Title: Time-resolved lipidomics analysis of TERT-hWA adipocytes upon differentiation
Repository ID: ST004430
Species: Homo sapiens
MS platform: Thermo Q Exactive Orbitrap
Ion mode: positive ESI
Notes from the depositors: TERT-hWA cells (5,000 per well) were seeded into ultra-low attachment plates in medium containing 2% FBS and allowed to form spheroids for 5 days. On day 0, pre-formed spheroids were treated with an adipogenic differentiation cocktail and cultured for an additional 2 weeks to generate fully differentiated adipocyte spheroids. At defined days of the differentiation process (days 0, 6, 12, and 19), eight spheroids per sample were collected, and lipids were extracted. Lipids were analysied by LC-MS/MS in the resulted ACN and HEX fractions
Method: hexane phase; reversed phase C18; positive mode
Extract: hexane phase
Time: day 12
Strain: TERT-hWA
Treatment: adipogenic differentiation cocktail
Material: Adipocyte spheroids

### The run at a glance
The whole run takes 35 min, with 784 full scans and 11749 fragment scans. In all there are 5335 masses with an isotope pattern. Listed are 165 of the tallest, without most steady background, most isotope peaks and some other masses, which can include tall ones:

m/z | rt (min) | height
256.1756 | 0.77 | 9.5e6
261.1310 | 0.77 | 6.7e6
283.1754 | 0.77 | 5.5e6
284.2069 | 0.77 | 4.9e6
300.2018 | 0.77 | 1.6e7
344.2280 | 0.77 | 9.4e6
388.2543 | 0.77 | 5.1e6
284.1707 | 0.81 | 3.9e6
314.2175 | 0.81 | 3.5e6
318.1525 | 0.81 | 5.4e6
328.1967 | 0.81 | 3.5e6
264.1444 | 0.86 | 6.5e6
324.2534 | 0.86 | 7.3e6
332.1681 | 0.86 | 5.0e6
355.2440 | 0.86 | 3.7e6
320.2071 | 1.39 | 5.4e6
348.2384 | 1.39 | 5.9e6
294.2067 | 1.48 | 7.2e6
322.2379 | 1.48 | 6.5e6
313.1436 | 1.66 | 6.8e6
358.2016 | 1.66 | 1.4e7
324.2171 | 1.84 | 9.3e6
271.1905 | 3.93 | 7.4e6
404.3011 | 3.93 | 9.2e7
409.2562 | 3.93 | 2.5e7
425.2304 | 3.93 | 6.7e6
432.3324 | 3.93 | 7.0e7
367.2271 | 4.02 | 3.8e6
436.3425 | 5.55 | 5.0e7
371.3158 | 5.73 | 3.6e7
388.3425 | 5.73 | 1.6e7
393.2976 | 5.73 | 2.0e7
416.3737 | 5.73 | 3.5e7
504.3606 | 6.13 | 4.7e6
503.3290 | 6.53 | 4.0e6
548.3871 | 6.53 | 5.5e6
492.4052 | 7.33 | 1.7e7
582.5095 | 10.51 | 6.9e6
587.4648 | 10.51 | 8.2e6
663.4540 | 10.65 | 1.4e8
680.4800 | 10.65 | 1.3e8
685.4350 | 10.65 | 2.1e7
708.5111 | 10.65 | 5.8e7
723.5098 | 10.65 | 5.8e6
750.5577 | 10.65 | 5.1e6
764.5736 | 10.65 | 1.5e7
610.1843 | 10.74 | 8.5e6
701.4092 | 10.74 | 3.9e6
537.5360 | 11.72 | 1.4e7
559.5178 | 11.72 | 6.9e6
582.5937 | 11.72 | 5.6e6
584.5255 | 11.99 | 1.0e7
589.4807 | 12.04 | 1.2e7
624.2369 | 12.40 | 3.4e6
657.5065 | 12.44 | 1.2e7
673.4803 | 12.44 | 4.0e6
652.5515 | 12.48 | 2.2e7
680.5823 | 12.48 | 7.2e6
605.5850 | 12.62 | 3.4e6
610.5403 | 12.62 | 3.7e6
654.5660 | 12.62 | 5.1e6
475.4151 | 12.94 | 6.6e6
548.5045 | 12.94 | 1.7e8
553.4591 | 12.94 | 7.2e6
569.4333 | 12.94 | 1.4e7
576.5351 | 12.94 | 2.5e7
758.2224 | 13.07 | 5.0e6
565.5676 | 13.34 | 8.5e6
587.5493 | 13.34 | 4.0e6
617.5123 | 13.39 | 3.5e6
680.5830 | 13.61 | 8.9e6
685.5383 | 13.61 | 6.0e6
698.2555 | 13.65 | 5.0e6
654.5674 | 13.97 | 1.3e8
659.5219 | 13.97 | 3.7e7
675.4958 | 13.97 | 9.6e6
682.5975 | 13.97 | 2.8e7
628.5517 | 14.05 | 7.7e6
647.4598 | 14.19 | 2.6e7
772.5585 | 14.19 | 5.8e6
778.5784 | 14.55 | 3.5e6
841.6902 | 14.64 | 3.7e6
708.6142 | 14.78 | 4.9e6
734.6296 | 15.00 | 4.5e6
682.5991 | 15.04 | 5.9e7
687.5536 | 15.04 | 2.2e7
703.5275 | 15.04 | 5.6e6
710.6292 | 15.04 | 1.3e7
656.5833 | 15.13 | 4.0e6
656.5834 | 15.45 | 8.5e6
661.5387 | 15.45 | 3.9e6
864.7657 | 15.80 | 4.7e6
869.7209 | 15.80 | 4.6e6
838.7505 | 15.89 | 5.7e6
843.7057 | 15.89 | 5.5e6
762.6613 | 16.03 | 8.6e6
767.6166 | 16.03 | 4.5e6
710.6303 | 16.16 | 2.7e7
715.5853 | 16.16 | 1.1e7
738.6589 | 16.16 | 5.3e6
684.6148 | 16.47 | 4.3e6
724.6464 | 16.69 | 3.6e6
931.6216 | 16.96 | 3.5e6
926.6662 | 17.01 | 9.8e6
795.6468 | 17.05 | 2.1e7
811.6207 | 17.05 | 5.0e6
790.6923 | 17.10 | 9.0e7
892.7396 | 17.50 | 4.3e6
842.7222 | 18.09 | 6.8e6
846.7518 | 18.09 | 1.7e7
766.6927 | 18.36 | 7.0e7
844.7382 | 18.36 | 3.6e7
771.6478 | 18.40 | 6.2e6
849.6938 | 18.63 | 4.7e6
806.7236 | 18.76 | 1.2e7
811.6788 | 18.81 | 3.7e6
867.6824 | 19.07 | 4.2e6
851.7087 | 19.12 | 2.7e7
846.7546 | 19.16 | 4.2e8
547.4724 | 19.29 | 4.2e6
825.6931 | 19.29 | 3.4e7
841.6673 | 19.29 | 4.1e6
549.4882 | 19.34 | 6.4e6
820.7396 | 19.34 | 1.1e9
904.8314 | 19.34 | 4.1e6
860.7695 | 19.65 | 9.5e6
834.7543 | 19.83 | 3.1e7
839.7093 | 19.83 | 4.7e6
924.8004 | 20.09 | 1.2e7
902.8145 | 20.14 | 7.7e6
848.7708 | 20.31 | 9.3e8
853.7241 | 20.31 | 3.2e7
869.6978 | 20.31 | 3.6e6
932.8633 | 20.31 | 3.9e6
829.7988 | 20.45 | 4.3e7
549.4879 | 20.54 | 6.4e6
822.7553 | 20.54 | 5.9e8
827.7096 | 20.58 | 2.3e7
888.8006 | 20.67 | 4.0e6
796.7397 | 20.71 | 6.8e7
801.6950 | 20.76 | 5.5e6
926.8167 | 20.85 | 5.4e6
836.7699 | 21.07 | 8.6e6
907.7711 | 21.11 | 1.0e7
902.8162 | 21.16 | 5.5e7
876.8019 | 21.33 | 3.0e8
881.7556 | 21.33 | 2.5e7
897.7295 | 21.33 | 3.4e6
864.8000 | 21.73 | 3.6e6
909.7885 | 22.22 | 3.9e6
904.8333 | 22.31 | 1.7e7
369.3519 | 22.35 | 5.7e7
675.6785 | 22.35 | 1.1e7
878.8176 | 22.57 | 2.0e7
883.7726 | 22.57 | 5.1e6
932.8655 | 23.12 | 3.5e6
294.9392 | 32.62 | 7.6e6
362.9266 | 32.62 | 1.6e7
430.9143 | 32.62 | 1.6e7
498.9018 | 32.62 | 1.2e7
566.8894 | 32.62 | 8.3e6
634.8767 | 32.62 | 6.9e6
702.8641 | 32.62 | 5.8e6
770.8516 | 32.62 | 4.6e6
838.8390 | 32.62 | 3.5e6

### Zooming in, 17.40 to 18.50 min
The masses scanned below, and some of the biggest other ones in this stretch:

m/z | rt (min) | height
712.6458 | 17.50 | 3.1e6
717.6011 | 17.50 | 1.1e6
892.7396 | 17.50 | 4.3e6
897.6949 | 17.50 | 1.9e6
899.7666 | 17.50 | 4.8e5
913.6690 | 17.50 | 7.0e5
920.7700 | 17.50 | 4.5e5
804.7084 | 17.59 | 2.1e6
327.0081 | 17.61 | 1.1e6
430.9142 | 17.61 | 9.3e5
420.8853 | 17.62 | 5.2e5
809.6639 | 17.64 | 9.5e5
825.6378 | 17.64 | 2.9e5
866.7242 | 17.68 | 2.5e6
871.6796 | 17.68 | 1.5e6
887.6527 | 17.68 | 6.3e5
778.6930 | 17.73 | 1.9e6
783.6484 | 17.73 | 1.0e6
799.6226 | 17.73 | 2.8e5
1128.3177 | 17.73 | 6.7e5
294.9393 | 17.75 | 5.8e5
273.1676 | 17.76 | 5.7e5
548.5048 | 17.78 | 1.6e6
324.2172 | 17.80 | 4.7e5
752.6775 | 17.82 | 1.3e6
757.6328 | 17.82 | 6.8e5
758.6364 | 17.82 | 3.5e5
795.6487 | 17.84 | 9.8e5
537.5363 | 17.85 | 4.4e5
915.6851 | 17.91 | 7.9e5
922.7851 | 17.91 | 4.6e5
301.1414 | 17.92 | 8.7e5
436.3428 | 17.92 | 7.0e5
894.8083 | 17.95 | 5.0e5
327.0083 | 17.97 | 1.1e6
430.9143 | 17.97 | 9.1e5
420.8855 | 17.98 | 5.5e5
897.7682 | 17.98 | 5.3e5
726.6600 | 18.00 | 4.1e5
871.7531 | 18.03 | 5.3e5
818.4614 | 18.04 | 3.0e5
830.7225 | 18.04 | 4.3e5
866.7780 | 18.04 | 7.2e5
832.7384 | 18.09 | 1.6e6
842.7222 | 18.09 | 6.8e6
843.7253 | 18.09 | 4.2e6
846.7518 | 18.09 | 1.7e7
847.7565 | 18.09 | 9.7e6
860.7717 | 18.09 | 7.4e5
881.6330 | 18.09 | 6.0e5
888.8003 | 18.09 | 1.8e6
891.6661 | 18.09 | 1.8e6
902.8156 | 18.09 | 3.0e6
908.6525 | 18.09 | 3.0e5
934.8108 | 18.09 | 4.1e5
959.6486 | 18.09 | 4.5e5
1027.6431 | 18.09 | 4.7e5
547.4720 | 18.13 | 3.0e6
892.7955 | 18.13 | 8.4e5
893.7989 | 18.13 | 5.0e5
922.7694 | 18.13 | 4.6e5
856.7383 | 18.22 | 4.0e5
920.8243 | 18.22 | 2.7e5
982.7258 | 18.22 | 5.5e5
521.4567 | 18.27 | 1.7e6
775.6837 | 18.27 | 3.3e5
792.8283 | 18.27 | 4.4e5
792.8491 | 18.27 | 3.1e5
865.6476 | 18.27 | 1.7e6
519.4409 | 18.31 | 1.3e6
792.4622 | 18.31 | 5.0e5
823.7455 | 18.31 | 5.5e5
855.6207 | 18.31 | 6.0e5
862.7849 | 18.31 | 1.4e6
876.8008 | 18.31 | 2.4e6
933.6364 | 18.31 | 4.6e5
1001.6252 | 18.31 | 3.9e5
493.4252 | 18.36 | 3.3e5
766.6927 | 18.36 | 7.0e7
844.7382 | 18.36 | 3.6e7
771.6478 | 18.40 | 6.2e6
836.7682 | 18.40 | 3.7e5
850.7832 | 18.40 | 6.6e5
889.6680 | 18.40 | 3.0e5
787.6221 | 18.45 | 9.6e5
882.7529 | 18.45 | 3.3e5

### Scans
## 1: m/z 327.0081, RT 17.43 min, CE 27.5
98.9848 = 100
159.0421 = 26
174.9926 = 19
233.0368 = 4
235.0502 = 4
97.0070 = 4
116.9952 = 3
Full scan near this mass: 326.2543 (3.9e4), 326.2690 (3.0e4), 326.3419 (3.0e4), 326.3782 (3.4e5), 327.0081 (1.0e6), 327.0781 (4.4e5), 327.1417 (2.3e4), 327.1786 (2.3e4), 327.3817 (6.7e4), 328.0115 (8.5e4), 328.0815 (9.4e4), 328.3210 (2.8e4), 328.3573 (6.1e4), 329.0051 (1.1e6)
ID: Tentative composition C9H19Cl3O4P+.

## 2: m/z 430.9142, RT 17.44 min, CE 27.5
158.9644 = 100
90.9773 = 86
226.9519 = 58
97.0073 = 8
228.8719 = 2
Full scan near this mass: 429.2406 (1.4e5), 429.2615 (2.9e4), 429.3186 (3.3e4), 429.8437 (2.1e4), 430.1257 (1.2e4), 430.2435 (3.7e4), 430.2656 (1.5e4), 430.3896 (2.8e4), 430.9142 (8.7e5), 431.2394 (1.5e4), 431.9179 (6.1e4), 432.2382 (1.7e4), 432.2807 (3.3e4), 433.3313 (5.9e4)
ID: Reads as salt cluster ion.

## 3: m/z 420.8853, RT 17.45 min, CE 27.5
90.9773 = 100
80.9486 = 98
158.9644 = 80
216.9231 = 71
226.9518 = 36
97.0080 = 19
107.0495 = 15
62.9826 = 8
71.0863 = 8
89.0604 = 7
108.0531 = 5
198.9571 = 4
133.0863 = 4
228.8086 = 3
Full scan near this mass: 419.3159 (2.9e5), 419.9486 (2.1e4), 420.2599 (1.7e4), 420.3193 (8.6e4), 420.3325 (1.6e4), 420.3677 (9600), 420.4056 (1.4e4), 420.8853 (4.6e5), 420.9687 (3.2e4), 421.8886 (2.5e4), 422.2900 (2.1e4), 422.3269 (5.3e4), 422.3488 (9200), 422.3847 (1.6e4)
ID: Reads as inorganic or metal-containing ion.

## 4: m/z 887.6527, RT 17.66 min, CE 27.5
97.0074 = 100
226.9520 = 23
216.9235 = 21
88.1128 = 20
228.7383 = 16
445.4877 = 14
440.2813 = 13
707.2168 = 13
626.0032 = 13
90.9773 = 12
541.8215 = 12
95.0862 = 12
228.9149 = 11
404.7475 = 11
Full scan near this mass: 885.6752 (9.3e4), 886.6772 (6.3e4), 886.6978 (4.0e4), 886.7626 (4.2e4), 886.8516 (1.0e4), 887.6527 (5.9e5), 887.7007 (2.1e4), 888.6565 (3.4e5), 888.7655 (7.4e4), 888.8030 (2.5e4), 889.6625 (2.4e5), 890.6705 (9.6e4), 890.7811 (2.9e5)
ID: The ion is C55H92KO6+. This ion alone may not settle the call. Some main peaks are unassigned, so the spectrum may be mixed.

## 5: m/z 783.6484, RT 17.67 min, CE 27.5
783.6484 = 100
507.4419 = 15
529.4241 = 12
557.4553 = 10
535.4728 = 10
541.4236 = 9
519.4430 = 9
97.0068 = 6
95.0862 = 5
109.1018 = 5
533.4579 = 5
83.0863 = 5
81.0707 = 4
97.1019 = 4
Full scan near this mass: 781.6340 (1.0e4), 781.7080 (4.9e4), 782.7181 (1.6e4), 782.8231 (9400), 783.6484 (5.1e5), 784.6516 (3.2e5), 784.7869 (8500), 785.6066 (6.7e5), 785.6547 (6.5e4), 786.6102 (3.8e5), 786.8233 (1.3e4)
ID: Likely formula C48H88O6 ([M+Na]+, ion C48H88NaO6+). Class: Glycerolipids.
Peaks:
783.6484 C48H88NaO6+ (precursor)
557.4553 C34H62NaO4+
541.4236 C33H58NaO4+
529.4241 C32H58NaO4+
109.1018 C8H13+
97.1019 C7H13+
95.0862 C7H11+
83.0863 C6H11+
81.0707 C6H9+

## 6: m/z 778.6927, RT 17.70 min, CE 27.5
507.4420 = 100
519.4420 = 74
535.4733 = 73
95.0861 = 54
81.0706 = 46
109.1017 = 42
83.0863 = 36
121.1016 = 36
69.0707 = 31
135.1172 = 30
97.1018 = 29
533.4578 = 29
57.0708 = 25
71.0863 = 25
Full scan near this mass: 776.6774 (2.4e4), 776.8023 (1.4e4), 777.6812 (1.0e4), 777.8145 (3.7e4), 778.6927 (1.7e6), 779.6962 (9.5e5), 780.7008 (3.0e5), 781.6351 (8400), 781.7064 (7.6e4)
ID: Comes out with scan 5, and together they fit one molecule, C48H88O6, as [M+Na]+ there and [M+NH4]+ here. [M+NH4]+ of TG 45:2, C48H88O6 (rule-based lipid annotation). Only the total of carbons and double bonds is known.
Peaks:
535.4733 C34H63O4+
533.4578 C34H61O4+
519.4420 C33H59O4+
507.4420 C32H59O4+
135.1172 C10H15+
121.1016 C9H13+
109.1017 C8H13+
97.1018 C7H13+
95.0861 C7H11+
83.0863 C6H11+
81.0706 C6H9+
71.0863 C5H11+
69.0707 C5H9+
57.0708 C4H9+

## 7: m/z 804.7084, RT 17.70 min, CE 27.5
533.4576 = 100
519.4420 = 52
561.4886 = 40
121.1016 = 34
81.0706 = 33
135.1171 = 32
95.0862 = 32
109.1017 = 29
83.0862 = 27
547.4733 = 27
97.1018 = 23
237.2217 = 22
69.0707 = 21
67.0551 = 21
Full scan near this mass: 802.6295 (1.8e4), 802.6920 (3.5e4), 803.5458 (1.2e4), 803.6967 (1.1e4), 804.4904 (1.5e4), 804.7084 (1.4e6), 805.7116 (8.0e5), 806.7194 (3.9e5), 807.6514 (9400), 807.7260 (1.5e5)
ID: [M+NH4]+ of TG 47:3, C50H90O6 (rule-based lipid annotation). Only the total of carbons and double bonds is known.
Peaks:
561.4886 C36H65O4+
547.4733 C35H63O4+
533.4576 C34H61O4+
519.4420 C33H59O4+
237.2217 C16H29O+
135.1171 C10H15+
121.1016 C9H13+
109.1017 C8H13+
97.1018 C7H13+
95.0862 C7H11+
83.0862 C6H11+
81.0706 C6H9+
69.0707 C5H9+
67.0551 C5H7+

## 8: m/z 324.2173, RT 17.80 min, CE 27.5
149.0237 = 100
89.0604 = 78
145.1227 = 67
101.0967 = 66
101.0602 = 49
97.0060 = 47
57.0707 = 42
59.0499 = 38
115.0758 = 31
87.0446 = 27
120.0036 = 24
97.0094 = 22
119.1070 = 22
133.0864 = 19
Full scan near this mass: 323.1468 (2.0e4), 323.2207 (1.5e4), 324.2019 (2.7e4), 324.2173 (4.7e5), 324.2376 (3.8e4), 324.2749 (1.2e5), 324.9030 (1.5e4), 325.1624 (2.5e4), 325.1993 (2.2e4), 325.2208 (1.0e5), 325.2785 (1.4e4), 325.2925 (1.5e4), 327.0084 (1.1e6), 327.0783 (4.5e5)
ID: [M+NH4]+ of C18H26O4; a weak lead is Dipentyl phthalate, CCCCCOC(=O)c1ccccc1C(=O)OCCCCC or something close to it.
Peaks:
149.0237 C8H5O3+
145.1227 C8H17O2+
119.1070 C6H15O2+
115.0758 C6H11O2+
101.0967 C6H13O+
101.0602 C5H9O2+
87.0446 C4H7O2+
59.0499 C3H7O+
57.0707 C4H9+

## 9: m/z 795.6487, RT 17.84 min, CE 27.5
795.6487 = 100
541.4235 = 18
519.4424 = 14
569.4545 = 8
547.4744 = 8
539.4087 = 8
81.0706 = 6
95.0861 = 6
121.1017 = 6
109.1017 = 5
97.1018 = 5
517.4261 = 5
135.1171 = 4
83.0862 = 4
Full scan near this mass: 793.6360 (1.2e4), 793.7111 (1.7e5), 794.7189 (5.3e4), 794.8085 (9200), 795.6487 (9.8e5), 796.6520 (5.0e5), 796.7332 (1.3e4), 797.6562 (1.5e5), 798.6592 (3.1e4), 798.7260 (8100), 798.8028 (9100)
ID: Likely formula C49H88O6 ([M+Na]+, ion C49H88NaO6+). Class: Glycerolipids.
Peaks:
795.6487 C49H88NaO6+ (precursor)
569.4545 C35H62NaO4+
541.4235 C33H58NaO4+
539.4087 C33H56NaO4+
135.1171 C10H15+
121.1017 C9H13+
109.1017 C8H13+
97.1018 C7H13+
95.0861 C7H11+
83.0862 C6H11+
81.0706 C6H9+

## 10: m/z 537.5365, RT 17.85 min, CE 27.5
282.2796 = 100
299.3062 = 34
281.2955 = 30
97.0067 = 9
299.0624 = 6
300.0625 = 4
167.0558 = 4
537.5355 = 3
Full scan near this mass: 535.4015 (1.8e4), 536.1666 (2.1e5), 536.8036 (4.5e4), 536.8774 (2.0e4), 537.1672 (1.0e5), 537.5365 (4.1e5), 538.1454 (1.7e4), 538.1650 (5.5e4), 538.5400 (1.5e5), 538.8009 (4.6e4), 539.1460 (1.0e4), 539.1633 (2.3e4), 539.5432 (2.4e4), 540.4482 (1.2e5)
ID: [M+H]+ of C34H68N2O2; probably N-[2-(hexadecanoylamino)ethyl]hexadecanamide, CCCCCCCCCCCCCCCC(=O)NCCNC(=O)CCCCCCCCCCCCCCC or a near isomer. Class: Fatty Acyls.
Peaks:
537.5355 C34H69N2O2+ (precursor)
299.3062 C18H39N2O+
282.2796 C18H36NO+
281.2955 C18H37N2+

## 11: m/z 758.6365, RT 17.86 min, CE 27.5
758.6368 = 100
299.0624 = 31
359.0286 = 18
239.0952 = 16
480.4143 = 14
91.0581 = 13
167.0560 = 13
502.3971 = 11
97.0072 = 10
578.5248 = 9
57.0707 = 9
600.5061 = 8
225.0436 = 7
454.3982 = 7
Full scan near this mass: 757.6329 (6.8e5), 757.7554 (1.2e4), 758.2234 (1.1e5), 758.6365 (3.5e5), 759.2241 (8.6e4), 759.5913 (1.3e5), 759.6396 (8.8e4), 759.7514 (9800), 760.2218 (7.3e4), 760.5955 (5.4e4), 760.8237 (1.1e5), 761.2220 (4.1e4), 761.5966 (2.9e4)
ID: The ion is C46H86NaO6+. The selected precursor is its M+1 isotope peak.

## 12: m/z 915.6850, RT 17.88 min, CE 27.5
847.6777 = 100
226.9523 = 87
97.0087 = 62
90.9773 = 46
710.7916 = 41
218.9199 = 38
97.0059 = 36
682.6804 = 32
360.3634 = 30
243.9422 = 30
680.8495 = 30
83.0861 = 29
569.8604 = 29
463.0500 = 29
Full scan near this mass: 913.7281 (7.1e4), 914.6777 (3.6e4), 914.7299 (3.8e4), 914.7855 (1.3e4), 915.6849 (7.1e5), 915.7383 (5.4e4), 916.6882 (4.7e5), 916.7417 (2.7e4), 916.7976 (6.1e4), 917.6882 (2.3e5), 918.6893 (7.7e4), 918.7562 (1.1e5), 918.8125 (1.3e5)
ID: The ion is C57H96KO6+. This ion alone may not settle the call. Some main peaks are unassigned, so the spectrum may be mixed.

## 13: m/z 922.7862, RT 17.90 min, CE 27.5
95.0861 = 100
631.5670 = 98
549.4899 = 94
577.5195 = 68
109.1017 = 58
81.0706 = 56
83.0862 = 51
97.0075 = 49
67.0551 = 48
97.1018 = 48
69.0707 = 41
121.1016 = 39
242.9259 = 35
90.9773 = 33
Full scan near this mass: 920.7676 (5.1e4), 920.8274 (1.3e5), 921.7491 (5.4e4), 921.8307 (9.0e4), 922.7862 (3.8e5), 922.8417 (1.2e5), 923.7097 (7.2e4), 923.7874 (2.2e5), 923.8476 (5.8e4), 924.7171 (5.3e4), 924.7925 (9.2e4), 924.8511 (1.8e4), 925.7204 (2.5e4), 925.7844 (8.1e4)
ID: Tentative composition C59H104NO6+.
Peaks:
631.5670 C41H75O4+
577.5195 C37H69O4+
549.4899 C35H65O4+
121.1016 C9H13+
109.1017 C8H13+
97.1018 C7H13+
95.0861 C7H11+
83.0862 C6H11+
81.0706 C6H9+
69.0707 C5H9+
67.0551 C5H7+

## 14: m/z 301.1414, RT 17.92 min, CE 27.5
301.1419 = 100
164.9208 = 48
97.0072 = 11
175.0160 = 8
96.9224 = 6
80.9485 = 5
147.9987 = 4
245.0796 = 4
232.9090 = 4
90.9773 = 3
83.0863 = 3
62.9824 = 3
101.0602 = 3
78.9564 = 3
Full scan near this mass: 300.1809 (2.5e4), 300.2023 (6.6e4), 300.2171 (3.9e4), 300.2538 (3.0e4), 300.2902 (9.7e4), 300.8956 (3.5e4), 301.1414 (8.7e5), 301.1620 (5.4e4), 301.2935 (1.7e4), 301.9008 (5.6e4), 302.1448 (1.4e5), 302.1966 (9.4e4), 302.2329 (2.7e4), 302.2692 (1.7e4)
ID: The ion is C16H22NaO4+. This ion alone may not settle the call.

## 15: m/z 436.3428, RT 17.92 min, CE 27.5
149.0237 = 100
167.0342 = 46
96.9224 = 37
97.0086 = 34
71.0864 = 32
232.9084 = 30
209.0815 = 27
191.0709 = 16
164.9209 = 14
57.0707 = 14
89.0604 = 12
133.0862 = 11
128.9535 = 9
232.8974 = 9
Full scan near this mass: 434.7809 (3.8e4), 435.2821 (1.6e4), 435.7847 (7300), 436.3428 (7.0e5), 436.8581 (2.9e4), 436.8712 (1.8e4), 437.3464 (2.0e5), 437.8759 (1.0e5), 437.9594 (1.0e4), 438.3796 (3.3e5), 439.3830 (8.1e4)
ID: Likely formula C26H42O4 ([M+NH4]+, ion C26H46NO4+). Class: Benzene and substituted derivatives.
Candidates for C26H42O4 [M+NH4]+, with the chance of each:
Diisononyl phthalate, CC(C)CCCCCCOC(=O)c1ccccc1C(=O)OCCCCCCC(C)C: 0.26
3-O-pentadecyl 1-O-propyl benzene-1,3-dicarboxylate, CCCCCCCCCCCCCCCOC(=O)c1cccc(C(=O)OCCC)c1: 0.06
Dinonyl phthalate, CCCCCCCCCOC(=O)c1ccccc1C(=O)OCCCCCCCCC: 0.04
bis(2-ethylheptyl) benzene-1,2-dicarboxylate, CCCCCC(CC)COC(=O)c1ccccc1C(=O)OCC(CC)CCCCC: 0.04
other: 0.60
Peaks:
209.0815 C11H13O4+
191.0709 C11H11O3+
167.0342 C8H7O4+
149.0237 C8H5O3+
71.0864 C5H11+
57.0707 C4H9+

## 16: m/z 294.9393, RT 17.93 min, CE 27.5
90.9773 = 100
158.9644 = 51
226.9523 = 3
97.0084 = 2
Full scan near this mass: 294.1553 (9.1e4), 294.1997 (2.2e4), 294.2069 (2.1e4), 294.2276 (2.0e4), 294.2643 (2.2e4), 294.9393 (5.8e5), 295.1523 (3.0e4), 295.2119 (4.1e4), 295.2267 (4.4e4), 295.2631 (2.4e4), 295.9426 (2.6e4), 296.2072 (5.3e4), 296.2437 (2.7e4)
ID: Reads as salt cluster ion.

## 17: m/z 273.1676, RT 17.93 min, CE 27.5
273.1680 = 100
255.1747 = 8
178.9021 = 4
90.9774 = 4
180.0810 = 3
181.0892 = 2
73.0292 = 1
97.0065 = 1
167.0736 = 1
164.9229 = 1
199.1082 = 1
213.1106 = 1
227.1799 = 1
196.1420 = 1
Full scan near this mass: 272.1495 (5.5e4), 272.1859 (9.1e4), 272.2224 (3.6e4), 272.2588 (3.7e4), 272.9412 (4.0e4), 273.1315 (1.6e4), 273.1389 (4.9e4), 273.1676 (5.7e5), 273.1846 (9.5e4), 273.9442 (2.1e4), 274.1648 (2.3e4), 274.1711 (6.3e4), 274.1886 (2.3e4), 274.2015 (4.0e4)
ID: The ion is C12H26NaO5+. This ion alone may not settle the call.

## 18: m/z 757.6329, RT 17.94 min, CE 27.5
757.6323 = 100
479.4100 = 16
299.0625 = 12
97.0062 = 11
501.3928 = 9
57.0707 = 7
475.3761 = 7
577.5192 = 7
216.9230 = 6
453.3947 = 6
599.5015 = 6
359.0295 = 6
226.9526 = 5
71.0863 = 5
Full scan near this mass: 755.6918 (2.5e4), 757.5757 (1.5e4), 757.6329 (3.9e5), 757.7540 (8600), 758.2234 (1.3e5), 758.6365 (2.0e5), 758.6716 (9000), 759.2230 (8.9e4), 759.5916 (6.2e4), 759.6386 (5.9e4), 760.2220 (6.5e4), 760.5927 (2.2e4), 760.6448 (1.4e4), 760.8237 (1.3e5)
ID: Tentative composition C46H86NaO6+.
Peaks:
757.6323 C46H86NaO6+ (precursor)
599.5015 C37H68NaO4+
501.3928 C30H54NaO4+
475.3761 C28H52NaO4+
71.0863 C5H11+
57.0707 C4H9+

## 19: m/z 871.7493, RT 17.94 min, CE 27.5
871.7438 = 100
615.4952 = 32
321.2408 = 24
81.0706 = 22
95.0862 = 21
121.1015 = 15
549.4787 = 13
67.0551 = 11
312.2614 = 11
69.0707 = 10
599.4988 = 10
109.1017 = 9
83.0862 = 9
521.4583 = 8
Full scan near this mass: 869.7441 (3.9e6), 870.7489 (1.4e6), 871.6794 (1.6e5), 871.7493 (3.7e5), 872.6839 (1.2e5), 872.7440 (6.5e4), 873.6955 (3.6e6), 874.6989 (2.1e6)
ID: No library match. Formula: undetermined. Small ions: 121.1015 C9H13+, 109.1017 C8H13+, 95.0862 C7H11+, 83.0862 C6H11+, 81.0706 C6H9+, 69.0707 C5H9+, 67.0551 C5H7+.

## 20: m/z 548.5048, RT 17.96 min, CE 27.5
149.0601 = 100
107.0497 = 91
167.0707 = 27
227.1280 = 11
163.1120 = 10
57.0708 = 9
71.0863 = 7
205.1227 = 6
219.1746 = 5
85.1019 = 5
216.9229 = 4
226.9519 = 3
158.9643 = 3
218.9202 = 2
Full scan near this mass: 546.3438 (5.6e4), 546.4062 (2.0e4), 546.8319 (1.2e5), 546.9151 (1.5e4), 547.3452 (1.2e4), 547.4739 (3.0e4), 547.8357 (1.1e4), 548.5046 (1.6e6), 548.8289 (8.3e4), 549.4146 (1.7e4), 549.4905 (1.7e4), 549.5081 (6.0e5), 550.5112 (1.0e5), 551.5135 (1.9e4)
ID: [M+NH4]+ of C35H62O3; probably Irganox 1076, CCCCCCCCCCCCCCCCCCOC(=O)CCc1cc(C(C)(C)C)c(O)c(C(C)(C)C)c1 or a near isomer. Class: Fatty Acyls.
Peaks:
219.1746 C15H23O+
205.1227 C13H17O2+
167.0707 C9H11O3+
163.1120 C11H15O+
149.0601 C9H9O2+
107.0497 C7H7O+
85.1019 C6H13+
71.0863 C5H11+
57.0708 C4H9+

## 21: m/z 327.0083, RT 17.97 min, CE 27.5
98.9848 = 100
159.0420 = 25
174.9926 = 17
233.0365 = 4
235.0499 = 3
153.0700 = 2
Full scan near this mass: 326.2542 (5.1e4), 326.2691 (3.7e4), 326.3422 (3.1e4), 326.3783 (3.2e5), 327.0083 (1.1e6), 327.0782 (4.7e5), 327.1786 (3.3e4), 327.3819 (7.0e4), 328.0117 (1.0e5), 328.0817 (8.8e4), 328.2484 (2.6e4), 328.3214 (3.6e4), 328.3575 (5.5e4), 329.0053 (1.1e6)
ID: Tentative composition C9H19Cl3O4P+.

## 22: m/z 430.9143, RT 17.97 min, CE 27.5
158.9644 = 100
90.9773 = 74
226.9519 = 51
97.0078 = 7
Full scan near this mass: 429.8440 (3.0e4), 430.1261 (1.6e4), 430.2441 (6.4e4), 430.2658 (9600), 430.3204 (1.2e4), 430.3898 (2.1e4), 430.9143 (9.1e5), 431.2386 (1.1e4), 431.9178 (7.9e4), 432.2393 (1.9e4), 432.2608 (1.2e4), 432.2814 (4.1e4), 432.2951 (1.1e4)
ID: Reads as salt cluster ion.

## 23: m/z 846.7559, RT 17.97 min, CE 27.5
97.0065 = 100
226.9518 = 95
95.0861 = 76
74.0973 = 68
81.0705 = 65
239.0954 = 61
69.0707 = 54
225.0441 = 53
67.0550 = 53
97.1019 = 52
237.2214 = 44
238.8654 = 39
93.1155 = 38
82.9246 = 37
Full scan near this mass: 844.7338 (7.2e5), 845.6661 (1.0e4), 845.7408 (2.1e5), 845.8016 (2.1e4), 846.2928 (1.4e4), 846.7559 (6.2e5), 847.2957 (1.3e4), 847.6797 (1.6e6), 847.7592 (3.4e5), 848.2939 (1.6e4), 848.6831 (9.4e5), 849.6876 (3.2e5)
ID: Tentative composition C53H100NO6+.

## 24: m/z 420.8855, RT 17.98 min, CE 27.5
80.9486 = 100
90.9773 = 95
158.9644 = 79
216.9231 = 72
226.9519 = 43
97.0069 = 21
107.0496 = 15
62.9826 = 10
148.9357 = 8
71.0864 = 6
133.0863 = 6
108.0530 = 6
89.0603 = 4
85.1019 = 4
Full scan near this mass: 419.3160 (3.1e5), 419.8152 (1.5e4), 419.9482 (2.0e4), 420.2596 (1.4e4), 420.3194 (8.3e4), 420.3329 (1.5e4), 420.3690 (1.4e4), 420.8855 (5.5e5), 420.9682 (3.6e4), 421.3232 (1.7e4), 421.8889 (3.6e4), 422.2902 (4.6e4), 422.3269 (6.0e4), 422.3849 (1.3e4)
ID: Reads as inorganic or metal-containing ion.

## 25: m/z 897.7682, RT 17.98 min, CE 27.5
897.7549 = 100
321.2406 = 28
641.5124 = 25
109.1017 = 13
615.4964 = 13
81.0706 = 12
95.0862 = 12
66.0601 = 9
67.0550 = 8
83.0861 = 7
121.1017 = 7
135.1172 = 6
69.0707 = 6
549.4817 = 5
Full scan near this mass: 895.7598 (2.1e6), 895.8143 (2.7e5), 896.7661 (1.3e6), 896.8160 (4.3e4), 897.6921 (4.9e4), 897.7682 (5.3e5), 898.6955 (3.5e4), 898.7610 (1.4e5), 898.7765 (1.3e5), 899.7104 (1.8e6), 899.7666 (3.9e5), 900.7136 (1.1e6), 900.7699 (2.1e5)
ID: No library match. Formula: undetermined. Small ions: 135.1172 C10H15+, 121.1017 C9H13+, 109.1017 C8H13+, 95.0862 C7H11+, 83.0861 C6H11+, 81.0706 C6H9+, 69.0707 C5H9+, 67.0550 C5H7+.

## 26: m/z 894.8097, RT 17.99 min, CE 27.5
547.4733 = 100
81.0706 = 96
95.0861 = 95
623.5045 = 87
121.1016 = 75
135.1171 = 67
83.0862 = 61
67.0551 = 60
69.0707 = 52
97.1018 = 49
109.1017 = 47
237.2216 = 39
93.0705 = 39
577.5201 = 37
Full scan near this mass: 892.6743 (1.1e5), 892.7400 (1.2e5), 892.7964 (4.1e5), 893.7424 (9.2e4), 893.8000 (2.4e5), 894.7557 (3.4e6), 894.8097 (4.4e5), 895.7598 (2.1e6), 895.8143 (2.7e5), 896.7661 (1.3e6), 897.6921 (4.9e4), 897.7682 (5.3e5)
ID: Tentative composition C55H108NO7+. The spectrum may be mixed.
Peaks:
577.5201 C37H69O4+
237.2216 C16H29O+
135.1171 C10H15+
121.1016 C9H13+
109.1017 C8H13+
97.1018 C7H13+
95.0861 C7H11+
93.0705 C7H9+
83.0862 C6H11+
81.0706 C6H9+
69.0707 C5H9+
67.0551 C5H7+

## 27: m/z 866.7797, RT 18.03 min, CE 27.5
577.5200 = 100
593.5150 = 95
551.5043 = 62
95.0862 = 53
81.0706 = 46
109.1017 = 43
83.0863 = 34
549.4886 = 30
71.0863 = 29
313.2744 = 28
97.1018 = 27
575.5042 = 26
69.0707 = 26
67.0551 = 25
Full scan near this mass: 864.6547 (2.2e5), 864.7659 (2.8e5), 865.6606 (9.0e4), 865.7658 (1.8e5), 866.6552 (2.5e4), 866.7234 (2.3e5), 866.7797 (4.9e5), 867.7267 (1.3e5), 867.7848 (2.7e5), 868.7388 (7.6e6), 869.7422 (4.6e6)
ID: Tentative composition C53H104NO7+. Class: Glycerolipids. This scan alone may not settle the call.
Peaks:
593.5150 C37H69O5+
577.5200 C37H69O4+
551.5043 C35H67O4+
549.4886 C35H65O4+
313.2744 C19H37O3+
109.1017 C8H13+
97.1018 C7H13+
95.0862 C7H11+
83.0863 C6H11+
81.0706 C6H9+
71.0863 C5H11+
69.0707 C5H9+
67.0551 C5H7+

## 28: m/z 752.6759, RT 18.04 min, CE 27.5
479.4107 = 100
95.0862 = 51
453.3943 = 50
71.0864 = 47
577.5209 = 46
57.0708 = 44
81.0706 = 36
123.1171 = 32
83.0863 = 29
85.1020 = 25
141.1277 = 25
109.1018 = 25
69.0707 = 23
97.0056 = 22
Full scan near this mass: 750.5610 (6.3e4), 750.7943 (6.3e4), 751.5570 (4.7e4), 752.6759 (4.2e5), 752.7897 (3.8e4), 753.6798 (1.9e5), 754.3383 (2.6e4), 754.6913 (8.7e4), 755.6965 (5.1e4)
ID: The ion is C46H90NO6+. Class: Glycerolipids.
Peaks:
577.5209 C37H69O4+
479.4107 C30H55O4+
453.3943 C28H53O4+
141.1277 C9H17O+
123.1171 C9H15+
109.1018 C8H13+
95.0862 C7H11+
85.1020 C6H13+
83.0863 C6H11+
81.0706 C6H9+
71.0864 C5H11+
69.0707 C5H9+
57.0708 C4H9+

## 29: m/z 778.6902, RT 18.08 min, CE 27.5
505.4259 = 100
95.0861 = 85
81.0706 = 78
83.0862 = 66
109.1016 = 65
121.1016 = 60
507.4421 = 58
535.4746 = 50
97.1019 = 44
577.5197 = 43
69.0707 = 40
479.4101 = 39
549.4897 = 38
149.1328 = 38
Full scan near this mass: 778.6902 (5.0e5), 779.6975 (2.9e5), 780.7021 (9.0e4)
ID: This mass peaks at the same time as that of scan 5, and the two masses fit one molecule, C48H88O6, as [M+Na]+ there and [M+NH4]+ here. The ion is then C48H92NO6+.
Peaks:
577.5197 C37H69O4+
549.4897 C35H65O4+
535.4746 C34H63O4+
507.4421 C32H59O4+
505.4259 C32H57O4+
479.4101 C30H55O4+
149.1328 C11H17+
121.1016 C9H13+
109.1016 C8H13+
97.1019 C7H13+
95.0861 C7H11+
83.0862 C6H11+
81.0706 C6H9+
69.0707 C5H9+

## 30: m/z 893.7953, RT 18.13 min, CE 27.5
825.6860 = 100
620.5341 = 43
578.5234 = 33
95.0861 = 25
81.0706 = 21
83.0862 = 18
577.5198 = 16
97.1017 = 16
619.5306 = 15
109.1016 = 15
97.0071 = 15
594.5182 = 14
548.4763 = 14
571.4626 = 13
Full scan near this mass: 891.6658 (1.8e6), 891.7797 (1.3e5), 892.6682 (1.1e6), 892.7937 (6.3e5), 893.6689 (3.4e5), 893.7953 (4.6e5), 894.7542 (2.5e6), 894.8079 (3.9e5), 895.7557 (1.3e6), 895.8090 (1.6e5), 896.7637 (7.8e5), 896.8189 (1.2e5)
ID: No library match. Formula: undetermined. Small ions: 109.1016 C8H13+, 97.1017 C7H13+, 95.0861 C7H11+, 83.0862 C6H11+, 81.0706 C6H9+.

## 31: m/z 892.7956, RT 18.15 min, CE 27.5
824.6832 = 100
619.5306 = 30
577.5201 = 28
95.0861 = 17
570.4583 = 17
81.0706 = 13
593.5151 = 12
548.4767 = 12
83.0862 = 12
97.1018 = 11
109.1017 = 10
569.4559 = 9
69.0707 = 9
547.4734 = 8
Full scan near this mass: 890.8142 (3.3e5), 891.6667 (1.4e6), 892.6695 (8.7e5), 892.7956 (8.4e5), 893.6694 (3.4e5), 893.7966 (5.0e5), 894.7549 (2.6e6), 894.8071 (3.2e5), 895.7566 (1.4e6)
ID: The ion is C55H106NO7+. This scan alone may not settle the call. The spectrum may be mixed.
Peaks:
619.5306 C39H71O5+
593.5151 C37H69O5+
577.5201 C37H69O4+
547.4734 C35H63O4+
109.1017 C8H13+
97.1018 C7H13+
95.0861 C7H11+
83.0862 C6H11+
81.0706 C6H9+
69.0707 C5H9+

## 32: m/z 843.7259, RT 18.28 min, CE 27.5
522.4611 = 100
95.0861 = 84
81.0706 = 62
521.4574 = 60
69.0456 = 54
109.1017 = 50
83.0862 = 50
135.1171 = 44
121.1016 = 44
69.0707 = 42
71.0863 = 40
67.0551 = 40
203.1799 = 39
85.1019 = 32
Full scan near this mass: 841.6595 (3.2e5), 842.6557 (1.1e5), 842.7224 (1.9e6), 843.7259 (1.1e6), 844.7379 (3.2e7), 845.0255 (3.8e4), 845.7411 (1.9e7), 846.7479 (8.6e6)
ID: Tentative composition C53H96NO6+. Class: Glycerolipids. The selected precursor is its M+1 isotope peak.

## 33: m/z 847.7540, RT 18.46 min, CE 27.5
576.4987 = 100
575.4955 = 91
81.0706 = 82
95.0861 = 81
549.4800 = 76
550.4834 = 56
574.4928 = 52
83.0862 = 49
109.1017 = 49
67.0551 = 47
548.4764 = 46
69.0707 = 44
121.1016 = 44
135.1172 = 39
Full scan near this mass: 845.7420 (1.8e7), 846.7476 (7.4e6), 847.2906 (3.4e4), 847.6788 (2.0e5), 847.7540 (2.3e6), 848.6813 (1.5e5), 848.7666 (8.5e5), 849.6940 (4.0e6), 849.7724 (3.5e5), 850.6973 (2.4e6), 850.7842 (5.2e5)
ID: Tentative composition C52H99N2O6+. This ion alone may not settle the call.
Peaks:
575.4955 C36H65NO4+•
550.4834 C34H64NO4+
549.4800 C34H63NO4+•
135.1172 C10H15+
121.1016 C9H13+
109.1017 C8H13+
95.0861 C7H11+
83.0862 C6H11+
81.0706 C6H9+
69.0707 C5H9+
67.0551 C5H7+

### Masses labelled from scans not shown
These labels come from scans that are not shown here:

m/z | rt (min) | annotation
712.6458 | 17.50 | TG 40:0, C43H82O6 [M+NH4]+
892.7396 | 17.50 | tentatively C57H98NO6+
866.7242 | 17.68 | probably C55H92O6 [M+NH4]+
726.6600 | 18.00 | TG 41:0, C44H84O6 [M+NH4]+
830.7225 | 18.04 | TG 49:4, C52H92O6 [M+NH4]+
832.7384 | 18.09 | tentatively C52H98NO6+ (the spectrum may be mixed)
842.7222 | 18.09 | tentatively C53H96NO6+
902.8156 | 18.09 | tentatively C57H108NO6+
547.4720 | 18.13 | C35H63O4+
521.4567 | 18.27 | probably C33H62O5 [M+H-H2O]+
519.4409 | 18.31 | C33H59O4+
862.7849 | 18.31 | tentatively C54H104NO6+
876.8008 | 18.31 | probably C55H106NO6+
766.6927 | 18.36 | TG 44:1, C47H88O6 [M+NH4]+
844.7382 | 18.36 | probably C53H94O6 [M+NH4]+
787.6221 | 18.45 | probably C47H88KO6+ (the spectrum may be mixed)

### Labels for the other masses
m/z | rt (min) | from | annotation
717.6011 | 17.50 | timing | probably [M+Na]+ of the molecule that gives 712.6458 (TG 40:0)
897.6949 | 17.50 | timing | probably [M+Na]+ of the molecule that gives 892.7396 (tentatively C57H94O6)
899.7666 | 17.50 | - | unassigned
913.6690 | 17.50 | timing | probably [M+K]+ of the molecule that gives 892.7396 (tentatively C57H94O6)
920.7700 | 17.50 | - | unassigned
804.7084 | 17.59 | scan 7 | TG 47:3, C50H90O6 [M+NH4]+
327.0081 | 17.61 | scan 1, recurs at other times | tentatively C9H19Cl3O4P+ (perhaps background, or a peak's tail)
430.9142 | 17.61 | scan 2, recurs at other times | probably a salt cluster ion (perhaps background, or a peak's tail)
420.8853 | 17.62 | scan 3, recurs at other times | probably an inorganic or metal-containing ion (perhaps background, or a peak's tail)
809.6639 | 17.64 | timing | probably [M+Na]+ of the molecule that gives 804.7084 (TG 47:3)
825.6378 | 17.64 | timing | probably [M+K]+ of the molecule that gives 804.7084 (TG 47:3)
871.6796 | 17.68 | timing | probably [M+Na]+ of the molecule that gives 866.7242 (C55H92O6)
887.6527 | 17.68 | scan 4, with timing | probably [M+K]+ of the molecule that gives 866.7242 (C55H92O6)
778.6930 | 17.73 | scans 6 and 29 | TG 45:2, C48H88O6 [M+NH4]+
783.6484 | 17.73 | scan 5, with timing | probably [M+Na]+ of the molecule that gives 778.6930 (TG 45:2)
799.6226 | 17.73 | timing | probably [M+K]+ of the molecule that gives 778.6930 (TG 45:2)
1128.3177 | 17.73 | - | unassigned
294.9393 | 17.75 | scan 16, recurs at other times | probably a salt cluster ion (perhaps background, or a peak's tail)
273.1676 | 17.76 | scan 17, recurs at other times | probably C12H26NaO5+ (perhaps background, or a peak's tail)
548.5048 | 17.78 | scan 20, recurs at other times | likely Irganox 1076 or an isomer, C35H62O3 [M+NH4]+, usually a lab contaminant (perhaps background, or a peak's tail)
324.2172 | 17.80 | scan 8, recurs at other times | tentatively Dipentyl phthalate or an isomer, C18H26O4 [M+NH4]+, usually a lab contaminant (perhaps background, or a peak's tail)
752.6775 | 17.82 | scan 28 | C46H90NO6+
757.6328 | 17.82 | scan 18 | tentatively C46H86NaO6+
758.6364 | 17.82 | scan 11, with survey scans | probably an isotope peak of 757.6328
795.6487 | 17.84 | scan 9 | probably C49H88O6 [M+Na]+
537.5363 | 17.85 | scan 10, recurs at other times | likely N-[2-(hexadecanoylamino)ethyl]hexadecanamide or an isomer, C34H68N2O2 [M+H]+, usually a lab contaminant (perhaps background, or a peak's tail)
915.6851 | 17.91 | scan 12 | probably C57H96KO6+ (the spectrum may be mixed)
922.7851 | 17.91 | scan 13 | tentatively C59H104NO6+
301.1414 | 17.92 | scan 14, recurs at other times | probably C16H22NaO4+ (perhaps background, or a peak's tail)
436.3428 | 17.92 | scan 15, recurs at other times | probably C26H42O4 [M+NH4]+ (perhaps background, or a peak's tail)
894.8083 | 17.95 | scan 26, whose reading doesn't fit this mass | unassigned
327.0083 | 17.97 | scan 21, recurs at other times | tentatively C9H19Cl3O4P+ (perhaps background, or a peak's tail)
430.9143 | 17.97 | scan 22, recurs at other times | probably a salt cluster ion (perhaps background, or a peak's tail)
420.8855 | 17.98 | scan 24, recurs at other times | probably an inorganic or metal-containing ion (perhaps background, or a peak's tail)
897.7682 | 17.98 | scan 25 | unassigned
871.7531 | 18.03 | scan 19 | unassigned
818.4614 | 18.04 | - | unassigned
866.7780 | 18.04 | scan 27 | tentatively C53H104NO7+
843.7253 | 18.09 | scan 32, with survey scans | probably an isotope peak of 842.7222
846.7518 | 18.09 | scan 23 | tentatively C53H100NO6+
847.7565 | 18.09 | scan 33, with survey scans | probably an isotope peak of 846.7518, and not the ion that its scan alone suggests
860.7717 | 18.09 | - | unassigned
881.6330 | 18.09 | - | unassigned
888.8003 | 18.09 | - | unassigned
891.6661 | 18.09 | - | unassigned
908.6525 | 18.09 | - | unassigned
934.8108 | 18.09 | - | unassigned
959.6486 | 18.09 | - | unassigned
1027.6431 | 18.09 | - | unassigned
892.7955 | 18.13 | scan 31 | probably C55H106NO7+ (the spectrum may be mixed)
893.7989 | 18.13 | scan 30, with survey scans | probably an isotope peak of 892.7955
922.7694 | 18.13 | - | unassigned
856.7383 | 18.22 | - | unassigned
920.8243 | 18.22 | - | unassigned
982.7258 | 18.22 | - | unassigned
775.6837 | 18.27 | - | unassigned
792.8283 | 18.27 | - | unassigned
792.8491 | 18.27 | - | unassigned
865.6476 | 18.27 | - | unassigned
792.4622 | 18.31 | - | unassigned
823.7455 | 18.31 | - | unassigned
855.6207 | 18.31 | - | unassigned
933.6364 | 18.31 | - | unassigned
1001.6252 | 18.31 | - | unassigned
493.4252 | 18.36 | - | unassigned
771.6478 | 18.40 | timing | probably [M+Na]+ of the molecule that gives 766.6927 (TG 44:1)
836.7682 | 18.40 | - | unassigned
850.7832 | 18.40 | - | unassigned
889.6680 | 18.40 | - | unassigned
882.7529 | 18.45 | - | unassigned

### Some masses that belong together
- At 17.50 min, 2 masses probably come from one molecule, TG 40:0 (C43H82O6): 712.6458 [M+NH4]+ and 717.6011 [M+Na]+.
- At 17.50 min, 3 masses probably come from one molecule, C57H94O6: 892.7396 [M+NH4]+, 897.6949 [M+Na]+ and 913.6690 [M+K]+.
- At 17.59 min, 3 masses probably come from one molecule, TG 47:3 (C50H90O6): 804.7084 [M+NH4]+, 809.6639 [M+Na]+ and 825.6378 [M+K]+.
- At 17.68 min, 3 masses probably come from one molecule, C55H92O6: 866.7242 [M+NH4]+, 871.6796 [M+Na]+ and 887.6527 [M+K]+.
- At 17.73 min, 3 masses probably come from one molecule, TG 45:2 (C48H88O6): 778.6930 [M+NH4]+, 783.6484 [M+Na]+ and 799.6226 [M+K]+.
- At 18.36 min, 2 masses probably come from one molecule, TG 44:1 (C47H88O6): 766.6927 [M+NH4]+ and 771.6478 [M+Na]+.